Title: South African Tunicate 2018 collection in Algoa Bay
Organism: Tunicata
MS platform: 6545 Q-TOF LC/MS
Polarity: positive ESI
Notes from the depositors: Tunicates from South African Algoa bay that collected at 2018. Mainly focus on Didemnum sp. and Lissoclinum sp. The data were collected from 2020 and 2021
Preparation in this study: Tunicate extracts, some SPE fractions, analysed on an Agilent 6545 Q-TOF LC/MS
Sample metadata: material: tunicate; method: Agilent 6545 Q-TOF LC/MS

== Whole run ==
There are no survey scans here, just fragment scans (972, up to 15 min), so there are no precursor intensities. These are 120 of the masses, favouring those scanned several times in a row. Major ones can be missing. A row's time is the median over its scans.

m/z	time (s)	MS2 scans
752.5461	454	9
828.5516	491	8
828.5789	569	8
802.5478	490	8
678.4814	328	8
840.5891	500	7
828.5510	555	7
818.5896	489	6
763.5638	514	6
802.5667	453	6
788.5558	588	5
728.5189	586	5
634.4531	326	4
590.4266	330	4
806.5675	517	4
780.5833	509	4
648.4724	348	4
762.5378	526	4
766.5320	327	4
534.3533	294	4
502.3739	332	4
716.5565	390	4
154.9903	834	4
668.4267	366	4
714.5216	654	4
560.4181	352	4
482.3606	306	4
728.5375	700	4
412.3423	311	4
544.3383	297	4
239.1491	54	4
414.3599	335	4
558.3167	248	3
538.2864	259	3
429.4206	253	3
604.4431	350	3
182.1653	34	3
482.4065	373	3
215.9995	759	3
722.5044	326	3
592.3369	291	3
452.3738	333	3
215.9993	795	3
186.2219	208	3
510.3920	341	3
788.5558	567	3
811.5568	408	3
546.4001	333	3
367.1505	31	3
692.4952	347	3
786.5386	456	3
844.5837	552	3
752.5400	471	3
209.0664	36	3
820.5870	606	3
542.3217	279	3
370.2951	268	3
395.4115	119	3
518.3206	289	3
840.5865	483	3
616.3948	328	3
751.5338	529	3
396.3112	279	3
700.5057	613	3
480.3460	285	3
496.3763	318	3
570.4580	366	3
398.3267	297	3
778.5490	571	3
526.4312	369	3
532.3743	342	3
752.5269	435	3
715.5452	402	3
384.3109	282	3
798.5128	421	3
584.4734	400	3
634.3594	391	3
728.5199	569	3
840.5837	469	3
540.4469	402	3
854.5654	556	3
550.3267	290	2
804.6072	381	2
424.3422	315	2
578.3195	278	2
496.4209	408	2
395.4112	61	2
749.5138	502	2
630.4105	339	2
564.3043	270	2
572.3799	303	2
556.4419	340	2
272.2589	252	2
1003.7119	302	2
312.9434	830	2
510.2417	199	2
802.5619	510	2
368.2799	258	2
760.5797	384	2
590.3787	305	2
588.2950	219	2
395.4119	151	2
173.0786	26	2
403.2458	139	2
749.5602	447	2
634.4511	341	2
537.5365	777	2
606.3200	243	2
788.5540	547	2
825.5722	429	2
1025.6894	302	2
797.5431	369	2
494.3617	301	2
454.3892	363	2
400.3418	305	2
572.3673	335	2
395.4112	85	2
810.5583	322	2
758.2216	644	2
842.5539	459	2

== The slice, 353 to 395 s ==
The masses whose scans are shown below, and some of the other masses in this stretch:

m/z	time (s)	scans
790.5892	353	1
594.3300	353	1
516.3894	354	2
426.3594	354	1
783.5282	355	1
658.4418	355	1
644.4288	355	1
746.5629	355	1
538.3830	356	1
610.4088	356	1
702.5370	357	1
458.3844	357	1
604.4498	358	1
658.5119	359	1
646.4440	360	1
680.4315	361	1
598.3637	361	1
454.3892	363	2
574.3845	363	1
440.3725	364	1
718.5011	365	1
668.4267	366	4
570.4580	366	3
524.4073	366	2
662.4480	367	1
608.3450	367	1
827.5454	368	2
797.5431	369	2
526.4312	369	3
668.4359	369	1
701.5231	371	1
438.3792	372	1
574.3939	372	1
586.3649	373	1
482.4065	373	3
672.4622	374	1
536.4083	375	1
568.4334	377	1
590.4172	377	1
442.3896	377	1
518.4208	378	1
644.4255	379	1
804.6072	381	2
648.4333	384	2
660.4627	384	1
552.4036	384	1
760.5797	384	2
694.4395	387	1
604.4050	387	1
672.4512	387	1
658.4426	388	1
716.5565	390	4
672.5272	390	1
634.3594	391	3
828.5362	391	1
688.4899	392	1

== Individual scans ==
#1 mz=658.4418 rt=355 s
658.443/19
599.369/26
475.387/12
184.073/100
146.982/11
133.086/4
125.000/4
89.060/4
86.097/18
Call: Best ion formula, uncertain: C35H65NO8P+. (p = 0.78).
Peak assignments: 86.097 C5H12N+; 125.000 C2H6O4P+; 599.369 C32H56O8P+ (C3H9N lost); 658.443 C35H65NO8P+ (precursor)

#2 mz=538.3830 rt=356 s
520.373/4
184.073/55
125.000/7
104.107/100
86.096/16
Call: Ion C27H57NO7P+, likely [M+H]+ of C27H56NO7P; structure open. (p = 0.95). Class: Glycerophospholipids.
Peak assignments: 86.096 C5H12N+; 104.107 C5H14NO+; 125.000 C2H6O4P+

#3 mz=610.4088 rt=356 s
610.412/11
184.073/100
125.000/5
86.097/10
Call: Likely the lipid LPC 22:1;O2 or its isomer PC O-22:1;O2 (C30H60NO9P, [M+H]+). (p = 0.84).
Peak assignments: 86.097 C5H12N+; 125.000 C2H6O4P+; 610.412 C30H61NO9P+ (precursor)

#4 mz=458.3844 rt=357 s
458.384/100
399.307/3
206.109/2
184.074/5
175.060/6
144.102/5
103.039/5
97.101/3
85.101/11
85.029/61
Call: CAR 19:0;O, C26H51NO5, [M+H]+; acylcarnitine by its class-specific fragments. Only the carbons, unsaturation and extra oxygens of the chain are known.
Peak assignments: 85.029 C4H5O2+; 85.101 C6H13+; 97.101 C7H13+; 103.039 C4H7O3+; 144.102 C7H14NO2+; 175.060 C7H11O5+; 458.384 C26H52NO5+ (precursor)

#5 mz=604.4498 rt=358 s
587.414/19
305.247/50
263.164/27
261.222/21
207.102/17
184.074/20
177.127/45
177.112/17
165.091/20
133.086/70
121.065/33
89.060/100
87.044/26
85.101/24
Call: Fragments with one fitting formula: 89.060 C4H9O2+, 87.044 C4H7O2+, 85.101 C6H13+. Possible markers: 89.060 (polyethylene glycol unit).

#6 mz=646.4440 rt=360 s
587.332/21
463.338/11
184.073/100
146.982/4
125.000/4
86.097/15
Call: Ion C34H65NO8P+, likely [M+H]+ of C34H64NO8P; structure open. (p = 0.97). Class: Glycerophospholipids.
Peak assignments: 86.097 C5H12N+; 125.000 C2H6O4P+

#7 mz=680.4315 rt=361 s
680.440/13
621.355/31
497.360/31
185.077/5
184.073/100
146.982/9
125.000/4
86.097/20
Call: Neutral losses: C3H9N to 621.355. Fragments with one fitting formula: 86.097 C5H12N+.

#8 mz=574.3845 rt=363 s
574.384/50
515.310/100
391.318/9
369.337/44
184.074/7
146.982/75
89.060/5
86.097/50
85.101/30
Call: Ion C28H58NNaO7P+, likely [M+Na]+ of C28H58NO7P; structure open. (p = 0.85). Class: Glycerophospholipids.
Candidates for C28H58NO7P [M+Na]+, with the chance of each: CC(C)CCCCCCCCCCCCCC(C)CC(=O)OCC(O)COP(=O)([O-])OCC[N+](C)(C)C (25%); CCCCCCCCCCCCCCCCOC(C)(C)C(COP(=O)([O-])OCC[N+](C)(C)C)OC(C)=O (8%); none of these (67%)
Peak assignments: 85.101 C6H13+; 86.097 C5H12N+; 146.982 C2H5NaO4P+; 369.337 C23H45O3+; 515.310 C25H49NaO7P+ (C3H9N lost); 574.384 C28H58NNaO7P+ (precursor)

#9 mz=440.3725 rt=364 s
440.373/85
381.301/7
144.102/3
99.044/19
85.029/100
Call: [M+H]+ of CAR 19:1, C26H49NO4 (rule-based lipid annotation).
Peak assignments: 85.029 C4H5O2+; 99.044 C5H7O2+; 381.301 C23H41O4+ (C3H9N lost); 440.373 C26H50NO4+ (precursor)

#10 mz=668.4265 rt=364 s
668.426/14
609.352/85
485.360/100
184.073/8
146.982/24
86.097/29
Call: Ion C34H64NNaO8P+, likely [M+Na]+ of C34H64NO8P; structure open. (p = 0.97). Class: Glycerophospholipids.
Peak assignments: 86.097 C5H12N+; 146.982 C2H5NaO4P+; 609.352 C31H55NaO8P+ (C3H9N lost); 668.426 C34H64NNaO8P+ (precursor)

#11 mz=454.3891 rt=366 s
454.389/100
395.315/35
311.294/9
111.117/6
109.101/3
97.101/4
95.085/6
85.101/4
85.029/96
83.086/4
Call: Lipid: CAR 20:1 (C27H51NO4, [M+H]+).
Peak assignments: 83.086 C6H11+; 85.029 C4H5O2+; 85.101 C6H13+; 95.085 C7H11+; 97.101 C7H13+; 111.117 C8H15+; 311.294 C20H39O2+; 395.315 C24H43O4+ (C3H9N lost); 454.389 C27H52NO4+ (precursor)

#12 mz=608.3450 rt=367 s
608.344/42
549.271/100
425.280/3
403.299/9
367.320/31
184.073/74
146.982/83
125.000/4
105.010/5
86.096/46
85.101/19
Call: Neutral losses: C3H9N to 549.271. Fragments with one fitting formula: 86.096 C5H12N+, 85.101 C6H13+.

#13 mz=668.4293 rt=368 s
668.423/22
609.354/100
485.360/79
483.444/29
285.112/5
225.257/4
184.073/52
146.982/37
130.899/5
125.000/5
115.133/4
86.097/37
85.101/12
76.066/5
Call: Ion C34H64NNaO8P+, likely [M+Na]+ of C34H64NO8P; structure open. (p = 0.89). Class: Glycerophospholipids. This scan alone may not settle the call.
Peak assignments: 85.101 C6H13+; 86.097 C5H12N+; 146.982 C2H5NaO4P+; 225.257 C16H33+; 609.354 C31H55NaO8P+ (C3H9N lost); 668.423 C34H64NNaO8P+ (precursor)

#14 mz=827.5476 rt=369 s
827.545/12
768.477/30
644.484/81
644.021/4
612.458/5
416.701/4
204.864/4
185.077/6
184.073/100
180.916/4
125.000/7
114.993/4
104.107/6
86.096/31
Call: Neutral losses: C3H9N to 768.477. Fragments with one fitting formula: 104.107 C5H14NO+, 86.096 C5H12N+.

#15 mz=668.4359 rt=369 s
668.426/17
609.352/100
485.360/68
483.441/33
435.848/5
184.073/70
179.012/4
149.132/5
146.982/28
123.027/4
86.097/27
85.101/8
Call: Fragments with one fitting formula: 149.132 C11H17+, 86.097 C5H12N+, 85.101 C6H13+.

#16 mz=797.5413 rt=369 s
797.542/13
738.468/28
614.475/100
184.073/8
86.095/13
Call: Tentatively SM(d16:1/PGF1alpha), CCCCCCCCCCCC=CC(O)C(COP(=O)([O-])OCC[N+](C)(C)C)NC(=O)CCCCCCC1C(O)CC(O)C1C=CC(O)CCCCC or a related isomer (C41H79N2O9P, [M+Na]+). (p = 0.50). Class: Sphingolipids.
Candidates for C41H79N2O9P [M+Na]+, with the chance of each: SM(d16:1/PGF1alpha), CCCCCCCCCCCC=CC(O)C(COP(=O)([O-])OCC[N+](C)(C)C)NC(=O)CCCCCCC1C(O)CC(O)C1C=CC(O)CCCCC (12%); CCCCCCCCCCCCCCCC(O)C(COP(=O)([O-])OCC[N+](C)(C)C)NC(=O)CC=CCC1C(O)CC(O)C1C=CC(O)CCCCC (8%); none of these (80%)
Peak assignments: 86.095 C5H12N+; 738.468 C38H70NNaO9P+ (C3H9N lost); 797.542 C41H79N2NaO9P+ (precursor)

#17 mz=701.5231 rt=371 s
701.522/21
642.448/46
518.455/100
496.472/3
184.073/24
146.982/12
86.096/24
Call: [M+Na]+ of SM 31:0;O3, C36H75N2O7P. (p = 0.92).
Peak assignments: 86.096 C5H12N+; 146.982 C2H5NaO4P+; 642.448 C33H66NNaO7P+ (C3H9N lost); 701.522 C36H75N2NaO7P+ (precursor)

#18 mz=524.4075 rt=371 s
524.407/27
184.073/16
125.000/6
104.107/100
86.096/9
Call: The ion is C27H59NO6P+. (p = 1.00). Class: Glycerophospholipids.
Peak assignments: 86.096 C5H12N+; 104.107 C5H14NO+; 125.000 C2H6O4P+; 524.407 C27H59NO6P+ (precursor)

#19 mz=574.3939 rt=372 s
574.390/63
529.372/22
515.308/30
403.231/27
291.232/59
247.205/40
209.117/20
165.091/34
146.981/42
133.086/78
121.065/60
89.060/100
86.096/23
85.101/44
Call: Neutral losses: CH3NO to 529.372. Fragments with one fitting formula: 89.060 C4H9O2+, 86.096 C5H12N+, 85.101 C6H13+. Possible markers: 89.060 (polyethylene glycol unit). Ranked ion formulas (unconfirmed): C30H56NO9+ 0.41.

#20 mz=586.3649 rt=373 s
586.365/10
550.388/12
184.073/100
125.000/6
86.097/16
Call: Neutral losses: HCl to 550.388. Fragments with one fitting formula: 86.097 C5H12N+.

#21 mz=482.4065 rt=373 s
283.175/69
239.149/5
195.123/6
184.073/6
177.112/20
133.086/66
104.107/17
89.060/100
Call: Ion C25H56NO7+, likely [M+NH4]+ of C25H52O7; structure open. (p = 0.88). Class: Organooxygen compounds.
Candidates for C25H52O7 [M+NH4]+, with the chance of each: CCCCCCCCCCCCCOCCOCCOCCOCCOCCOCCO (27%); CCCCCCCCCCCC(C)OCCOCCOCCOCCOCCOCCO (in silico) (8%); none of these (65%)
Peak assignments: 195.123 C8H19O5+; 239.149 C10H23O6+; 283.175 C12H27O7+

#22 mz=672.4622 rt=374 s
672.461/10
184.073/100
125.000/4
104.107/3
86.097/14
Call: [M+H]+ of PC 28:3, C36H66NO8P (rule-based lipid annotation). Sum composition; the individual chains are not resolved.
Peak assignments: 86.097 C5H12N+; 125.000 C2H6O4P+; 672.461 C36H67NO8P+ (precursor)

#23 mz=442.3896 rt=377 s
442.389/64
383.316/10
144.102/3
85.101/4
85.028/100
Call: Fragments are those of a acylcarnitine. Mass fits CAR 19:0, C26H51NO4, as [M+H]+.
Peak assignments: 85.028 C4H5O2+; 383.316 C23H43O4+ (C3H9N lost); 442.389 C26H52NO4+ (precursor)

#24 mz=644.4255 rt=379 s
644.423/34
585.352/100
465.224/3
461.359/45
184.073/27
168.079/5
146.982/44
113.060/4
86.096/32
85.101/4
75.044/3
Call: Likely the lipid PC 24:0 (C32H64NO8P, [M+Na]+). (p = 0.85).
Peak assignments: 86.096 C5H12N+; 146.982 C2H5NaO4P+; 585.352 C29H55NaO8P+ (C3H9N lost); 644.423 C32H64NNaO8P+ (precursor)

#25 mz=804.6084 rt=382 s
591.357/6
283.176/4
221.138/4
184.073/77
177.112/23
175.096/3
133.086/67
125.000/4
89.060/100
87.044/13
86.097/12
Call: Fragments with one fitting formula: 89.060 C4H9O2+, 87.044 C4H7O2+, 86.097 C5H12N+. Possible markers: 89.060 (polyethylene glycol unit).

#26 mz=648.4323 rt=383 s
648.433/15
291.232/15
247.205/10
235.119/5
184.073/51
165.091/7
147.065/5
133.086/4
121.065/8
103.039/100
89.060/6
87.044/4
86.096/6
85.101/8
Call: Fragments with one fitting formula: 103.039 C4H7O3+, 89.060 C4H9O2+, 86.096 C5H12N+, 85.101 C6H13+.

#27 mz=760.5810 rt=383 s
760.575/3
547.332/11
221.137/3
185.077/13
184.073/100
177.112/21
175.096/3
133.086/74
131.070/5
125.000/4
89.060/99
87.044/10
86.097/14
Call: PC 34:1, C42H82NO8P, [M+H]+; phosphatidylcholine by its class-specific fragments. Sum composition; the individual chains are not resolved.
Peak assignments: 86.097 C5H12N+; 87.044 C4H7O2+; 125.000 C2H6O4P+; 131.070 C6H11O3+

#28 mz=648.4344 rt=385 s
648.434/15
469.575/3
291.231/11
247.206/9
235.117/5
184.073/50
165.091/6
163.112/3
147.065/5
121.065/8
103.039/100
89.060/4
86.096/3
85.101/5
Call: Fragments with one fitting formula: 103.039 C4H7O3+, 85.101 C6H13+.

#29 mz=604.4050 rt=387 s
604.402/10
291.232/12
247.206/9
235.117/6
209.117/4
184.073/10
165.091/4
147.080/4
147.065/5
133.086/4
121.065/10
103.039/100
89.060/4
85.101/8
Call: [M+NH4]+ of C31H54O10, probably CCCCCCCCCc1ccc(OCCOCCOCCOCCOCCOCCOCCOCC(=O)O)cc1. (p = 0.71). Class: Phenol ethers.
Candidates for C31H54O10 [M+NH4]+, with the chance of each: CCCCCCCCCc1ccc(OCCOCCOCCOCCOCCOCCOCCOCC(=O)O)cc1 (71%); none of these (29%)
Peak assignments: 85.101 C6H13+ from *CCCCCC; 103.039 C4H7O3+ from *CCOCC(=O)O; 121.065 C8H9O+; 133.086 C6H13O3+; 147.065 C6H11O4+ from *CCOCCOCC(=O)O; 165.091 C10H13O2+; 235.117 C10H19O6+ from *CCOCCOCCOCCOCC(=O)O; 247.206 C17H27O+ from *CCOc1ccc(CCCCCCCCC)cc1; 291.232 C19H31O2+ from *CCOCCOc1ccc(CCCCCCCCC)cc1; 604.402 C31H58NO10+ (precursor)

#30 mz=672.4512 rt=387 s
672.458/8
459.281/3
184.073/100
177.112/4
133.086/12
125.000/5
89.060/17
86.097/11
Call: Fragments with one fitting formula: 89.060 C4H9O2+, 86.097 C5H12N+. Possible markers: 89.060 (polyethylene glycol unit).

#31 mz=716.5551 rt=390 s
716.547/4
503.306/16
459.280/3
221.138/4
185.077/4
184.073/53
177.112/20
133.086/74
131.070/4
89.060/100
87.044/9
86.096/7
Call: ether phosphatidylcholine; PC O-32:2; C40H78NO7P; [M+H]+. Only the total of carbons and double bonds is known.
Peak assignments: 86.096 C5H12N+; 87.044 C4H7O2+; 131.070 C6H11O3+

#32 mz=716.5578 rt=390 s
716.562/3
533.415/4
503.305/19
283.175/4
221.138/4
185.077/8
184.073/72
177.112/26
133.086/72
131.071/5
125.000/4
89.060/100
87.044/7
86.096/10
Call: ether phosphatidylcholine; PC O-32:2; C40H78NO7P; [M+H]+. Only the total of carbons and double bonds is known.
Peak assignments: 86.096 C5H12N+; 87.044 C4H7O2+; 131.071 C6H11O3+; 716.562 C40H79NO7P+ (precursor)

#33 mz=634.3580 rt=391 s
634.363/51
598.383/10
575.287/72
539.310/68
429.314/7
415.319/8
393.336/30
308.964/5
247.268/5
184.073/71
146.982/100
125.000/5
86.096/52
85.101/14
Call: Neutral losses: HCl to 598.383, C3H9N to 575.287. Fragments with one fitting formula: 86.096 C5H12N+, 85.101 C6H13+.

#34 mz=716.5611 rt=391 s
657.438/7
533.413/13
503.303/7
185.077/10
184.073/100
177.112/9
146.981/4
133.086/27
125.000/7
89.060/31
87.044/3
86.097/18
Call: Fragments with one fitting formula: 89.060 C4H9O2+, 86.097 C5H12N+. Possible markers: 89.060 (polyethylene glycol unit).

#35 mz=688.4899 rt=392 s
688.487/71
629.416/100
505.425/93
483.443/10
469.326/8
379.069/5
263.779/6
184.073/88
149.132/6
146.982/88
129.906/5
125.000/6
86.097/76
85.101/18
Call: Neutral losses: C3H9N to 629.416. Ranked ion formulas (unconfirmed): C35H72NNaO8P+ 0.64. Top candidate: [M+Na]+ of C35H72NO8P. Under C35H72NNaO8P+: assigned ions: 629.416 C32H63NaO8P+, 483.443 C30H59O4+, 469.326 C23H50O7P+, 149.132 C11H17+, 146.982 C2H5NaO4P+, 86.097 C5H12N+, 85.101 C6H13+.

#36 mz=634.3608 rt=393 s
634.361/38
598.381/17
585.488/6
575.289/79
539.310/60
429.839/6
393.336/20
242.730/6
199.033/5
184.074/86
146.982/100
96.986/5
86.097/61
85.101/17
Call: Neutral losses: HCl to 598.381, C3H9N to 575.289. Fragments with one fitting formula: 86.097 C5H12N+, 85.101 C6H13+.

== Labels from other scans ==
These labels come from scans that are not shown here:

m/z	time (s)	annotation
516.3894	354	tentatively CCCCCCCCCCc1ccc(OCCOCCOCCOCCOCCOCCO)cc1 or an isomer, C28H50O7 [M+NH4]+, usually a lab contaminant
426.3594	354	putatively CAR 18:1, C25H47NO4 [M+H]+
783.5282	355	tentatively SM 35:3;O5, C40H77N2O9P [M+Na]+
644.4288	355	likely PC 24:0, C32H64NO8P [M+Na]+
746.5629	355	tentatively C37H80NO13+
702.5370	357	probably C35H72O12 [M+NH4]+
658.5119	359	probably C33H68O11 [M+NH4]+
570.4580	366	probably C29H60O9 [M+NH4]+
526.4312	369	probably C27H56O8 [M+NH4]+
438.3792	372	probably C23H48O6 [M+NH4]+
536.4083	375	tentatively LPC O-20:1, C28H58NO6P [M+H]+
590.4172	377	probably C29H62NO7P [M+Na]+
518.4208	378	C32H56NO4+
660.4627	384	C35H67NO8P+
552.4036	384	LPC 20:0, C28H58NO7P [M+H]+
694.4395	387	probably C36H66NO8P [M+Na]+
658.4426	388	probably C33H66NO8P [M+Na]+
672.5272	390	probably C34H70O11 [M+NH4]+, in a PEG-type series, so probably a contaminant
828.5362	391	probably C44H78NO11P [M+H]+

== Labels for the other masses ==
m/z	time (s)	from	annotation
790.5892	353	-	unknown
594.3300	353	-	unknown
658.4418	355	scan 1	tentatively C35H65NO8P+
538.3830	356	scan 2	probably C27H56NO7P [M+H]+
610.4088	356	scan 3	likely LPC 22:1;O2 or its isomer PC O-22:1;O2, C30H60NO9P [M+H]+
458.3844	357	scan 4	CAR 19:0;O, C26H51NO5 [M+H]+
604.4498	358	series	likely a PEG-type polymer or detergent, one of a series with steps of C2H4O
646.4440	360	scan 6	probably C34H64NO8P [M+H]+
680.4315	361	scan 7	unknown
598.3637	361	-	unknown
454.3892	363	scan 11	CAR 20:1, C27H51NO4 [M+H]+
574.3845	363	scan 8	probably C28H58NO7P [M+Na]+
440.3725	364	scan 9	CAR 19:1, C26H49NO4 [M+H]+
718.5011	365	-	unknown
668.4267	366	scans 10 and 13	probably C34H64NO8P [M+Na]+
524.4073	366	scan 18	C27H59NO6P+
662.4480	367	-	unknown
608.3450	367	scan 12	unknown
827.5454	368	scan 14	unknown
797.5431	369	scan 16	tentatively SM(d16:1/PGF1alpha) or an isomer, C41H79N2O9P [M+Na]+
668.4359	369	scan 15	unknown
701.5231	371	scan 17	SM 31:0;O3, C36H75N2O7P [M+Na]+
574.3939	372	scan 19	unknown
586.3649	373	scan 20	unknown
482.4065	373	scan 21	probably C25H52O7 [M+NH4]+
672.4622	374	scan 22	PC 28:3, C36H66NO8P [M+H]+
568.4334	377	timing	probably [M+H]+ of the molecule that gives 590.4172 (C29H62NO7P)
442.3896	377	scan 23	CAR 19:0, C26H51NO4 [M+H]+
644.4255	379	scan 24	likely PC 24:0, C32H64NO8P [M+Na]+
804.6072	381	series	likely a PEG-type polymer or detergent, one of a series with steps of C2H4O
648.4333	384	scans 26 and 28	unknown
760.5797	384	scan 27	PC 34:1, C42H82NO8P [M+H]+, though it lies in a PEG-type series
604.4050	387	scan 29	likely CCCCCCCCCc1ccc(OCCOCCOCCOCCOCCOCCOCCOCC(=O)O)cc1, C31H54O10 [M+NH4]+, usually a lab contaminant
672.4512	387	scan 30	unknown
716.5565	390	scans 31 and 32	PC O-32:2, C40H78NO7P [M+H]+, though it lies in a PEG-type series
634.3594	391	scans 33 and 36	unknown
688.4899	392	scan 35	unknown

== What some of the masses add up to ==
- At 377 s, 2 masses probably come from one molecule, C29H62NO7P: 590.4172 [M+Na]+ and 568.4334 [M+H]+.